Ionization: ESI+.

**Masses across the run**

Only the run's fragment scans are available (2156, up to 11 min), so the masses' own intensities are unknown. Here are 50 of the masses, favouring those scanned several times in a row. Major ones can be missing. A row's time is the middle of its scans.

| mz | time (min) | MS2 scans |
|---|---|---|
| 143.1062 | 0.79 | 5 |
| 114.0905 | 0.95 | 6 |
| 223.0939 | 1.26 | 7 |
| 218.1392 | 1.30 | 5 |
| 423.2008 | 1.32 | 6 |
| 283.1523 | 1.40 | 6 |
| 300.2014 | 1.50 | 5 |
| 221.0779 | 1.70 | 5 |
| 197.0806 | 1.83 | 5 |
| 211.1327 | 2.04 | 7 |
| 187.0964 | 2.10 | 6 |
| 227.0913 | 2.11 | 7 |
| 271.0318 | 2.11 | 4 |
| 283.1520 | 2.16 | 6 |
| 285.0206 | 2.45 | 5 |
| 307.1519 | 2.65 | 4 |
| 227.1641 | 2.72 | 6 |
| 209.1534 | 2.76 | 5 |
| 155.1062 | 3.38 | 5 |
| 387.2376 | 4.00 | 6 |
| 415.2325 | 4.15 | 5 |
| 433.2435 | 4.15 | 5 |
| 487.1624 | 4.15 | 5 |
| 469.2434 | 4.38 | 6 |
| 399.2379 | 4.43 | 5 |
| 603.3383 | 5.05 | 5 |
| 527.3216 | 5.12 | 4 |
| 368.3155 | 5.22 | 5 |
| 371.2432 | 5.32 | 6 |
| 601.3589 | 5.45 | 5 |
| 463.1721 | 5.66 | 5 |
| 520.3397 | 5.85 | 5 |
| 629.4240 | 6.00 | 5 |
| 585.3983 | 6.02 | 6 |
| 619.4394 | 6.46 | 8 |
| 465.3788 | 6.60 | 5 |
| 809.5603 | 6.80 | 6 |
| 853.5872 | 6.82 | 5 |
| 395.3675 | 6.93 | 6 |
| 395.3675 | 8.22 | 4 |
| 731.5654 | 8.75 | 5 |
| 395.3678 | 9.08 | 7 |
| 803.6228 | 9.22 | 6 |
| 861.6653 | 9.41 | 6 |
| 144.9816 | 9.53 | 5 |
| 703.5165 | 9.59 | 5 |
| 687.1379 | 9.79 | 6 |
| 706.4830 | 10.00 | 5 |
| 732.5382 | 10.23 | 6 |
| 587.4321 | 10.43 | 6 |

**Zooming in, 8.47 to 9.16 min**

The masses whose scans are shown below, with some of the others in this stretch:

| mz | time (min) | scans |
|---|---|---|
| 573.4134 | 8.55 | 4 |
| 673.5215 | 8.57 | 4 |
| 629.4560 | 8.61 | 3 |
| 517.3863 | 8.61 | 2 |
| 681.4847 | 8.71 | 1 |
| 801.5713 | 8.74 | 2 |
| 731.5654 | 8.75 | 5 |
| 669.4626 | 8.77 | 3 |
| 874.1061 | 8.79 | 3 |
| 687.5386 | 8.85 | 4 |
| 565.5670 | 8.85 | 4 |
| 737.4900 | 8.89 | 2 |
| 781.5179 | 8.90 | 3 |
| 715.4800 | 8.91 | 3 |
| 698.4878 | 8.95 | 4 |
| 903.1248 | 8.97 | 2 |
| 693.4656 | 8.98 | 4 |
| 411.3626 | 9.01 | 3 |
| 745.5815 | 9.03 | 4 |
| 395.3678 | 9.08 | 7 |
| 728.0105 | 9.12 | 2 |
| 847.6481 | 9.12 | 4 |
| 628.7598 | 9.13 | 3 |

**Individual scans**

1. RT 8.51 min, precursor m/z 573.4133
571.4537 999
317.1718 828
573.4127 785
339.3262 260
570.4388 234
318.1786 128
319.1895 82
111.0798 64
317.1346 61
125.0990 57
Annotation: Ion formula probably C33H58NaO6+. A better scan would help confirm this.

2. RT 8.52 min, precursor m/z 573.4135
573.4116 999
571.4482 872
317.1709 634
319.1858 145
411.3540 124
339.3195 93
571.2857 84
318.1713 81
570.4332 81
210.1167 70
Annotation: Ion formula probably C35H57O6+. A better scan would help confirm this. Much of the strong signal is not assigned to this ion.

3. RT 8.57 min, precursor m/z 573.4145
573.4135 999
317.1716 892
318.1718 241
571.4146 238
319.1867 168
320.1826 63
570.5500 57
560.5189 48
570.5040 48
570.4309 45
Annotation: Ion formula probably C35H57O6+. A better scan would help confirm this.

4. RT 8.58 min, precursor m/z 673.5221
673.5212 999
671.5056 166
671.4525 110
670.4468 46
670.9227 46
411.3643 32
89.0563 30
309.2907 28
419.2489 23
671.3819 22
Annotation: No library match. Formula: undetermined.

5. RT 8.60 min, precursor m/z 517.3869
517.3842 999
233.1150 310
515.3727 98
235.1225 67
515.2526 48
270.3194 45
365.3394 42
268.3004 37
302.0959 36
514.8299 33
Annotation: Ion formula probably C32H53O5+. A better scan would help confirm this.

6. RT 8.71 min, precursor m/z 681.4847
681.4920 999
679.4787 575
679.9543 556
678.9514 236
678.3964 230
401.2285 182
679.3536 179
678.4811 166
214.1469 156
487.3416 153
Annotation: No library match. Formula: undetermined.

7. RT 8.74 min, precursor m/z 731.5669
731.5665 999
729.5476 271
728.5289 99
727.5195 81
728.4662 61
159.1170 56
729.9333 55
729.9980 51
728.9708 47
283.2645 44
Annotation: Ion formula probably C41H79O10+.

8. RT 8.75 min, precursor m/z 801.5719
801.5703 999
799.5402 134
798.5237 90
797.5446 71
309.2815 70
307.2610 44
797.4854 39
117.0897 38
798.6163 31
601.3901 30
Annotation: Ion formula probably C42H82NaO12+. A better scan would help confirm this.

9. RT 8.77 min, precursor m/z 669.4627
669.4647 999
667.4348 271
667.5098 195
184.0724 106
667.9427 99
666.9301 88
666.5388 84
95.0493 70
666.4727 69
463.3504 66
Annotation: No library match. Formula: undetermined. Fragments with one fitting formula: 95.0493 C6H7O+.

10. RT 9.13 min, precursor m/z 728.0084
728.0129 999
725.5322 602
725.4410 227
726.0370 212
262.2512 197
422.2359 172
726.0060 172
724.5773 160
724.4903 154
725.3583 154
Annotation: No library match. Formula: undetermined.

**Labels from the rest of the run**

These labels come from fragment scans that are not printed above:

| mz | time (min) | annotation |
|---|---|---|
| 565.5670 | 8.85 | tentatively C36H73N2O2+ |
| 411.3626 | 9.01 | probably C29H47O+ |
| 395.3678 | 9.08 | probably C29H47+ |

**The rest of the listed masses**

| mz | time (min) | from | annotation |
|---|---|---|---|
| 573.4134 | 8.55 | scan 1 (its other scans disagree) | tentatively C33H58NaO6+ |
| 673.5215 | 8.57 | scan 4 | not assigned |
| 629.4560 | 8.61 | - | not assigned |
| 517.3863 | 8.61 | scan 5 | tentatively C32H53O5+ |
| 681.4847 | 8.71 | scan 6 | not assigned |
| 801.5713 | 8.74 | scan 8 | tentatively C42H82NaO12+ |
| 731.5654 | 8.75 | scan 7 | tentatively C41H79O10+ |
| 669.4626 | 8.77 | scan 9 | not assigned |
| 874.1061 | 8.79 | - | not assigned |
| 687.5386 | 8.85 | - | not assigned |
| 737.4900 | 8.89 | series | likely a PEG-type polymer or detergent, one of a series with steps of C2H4O |
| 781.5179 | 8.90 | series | likely a PEG-type polymer or detergent, one of a series with steps of C2H4O |
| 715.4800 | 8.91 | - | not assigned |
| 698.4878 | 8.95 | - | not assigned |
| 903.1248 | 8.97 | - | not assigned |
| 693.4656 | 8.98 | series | likely a PEG-type polymer or detergent, one of a series with steps of C2H4O |
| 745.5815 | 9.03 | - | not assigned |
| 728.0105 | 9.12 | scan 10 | not assigned |
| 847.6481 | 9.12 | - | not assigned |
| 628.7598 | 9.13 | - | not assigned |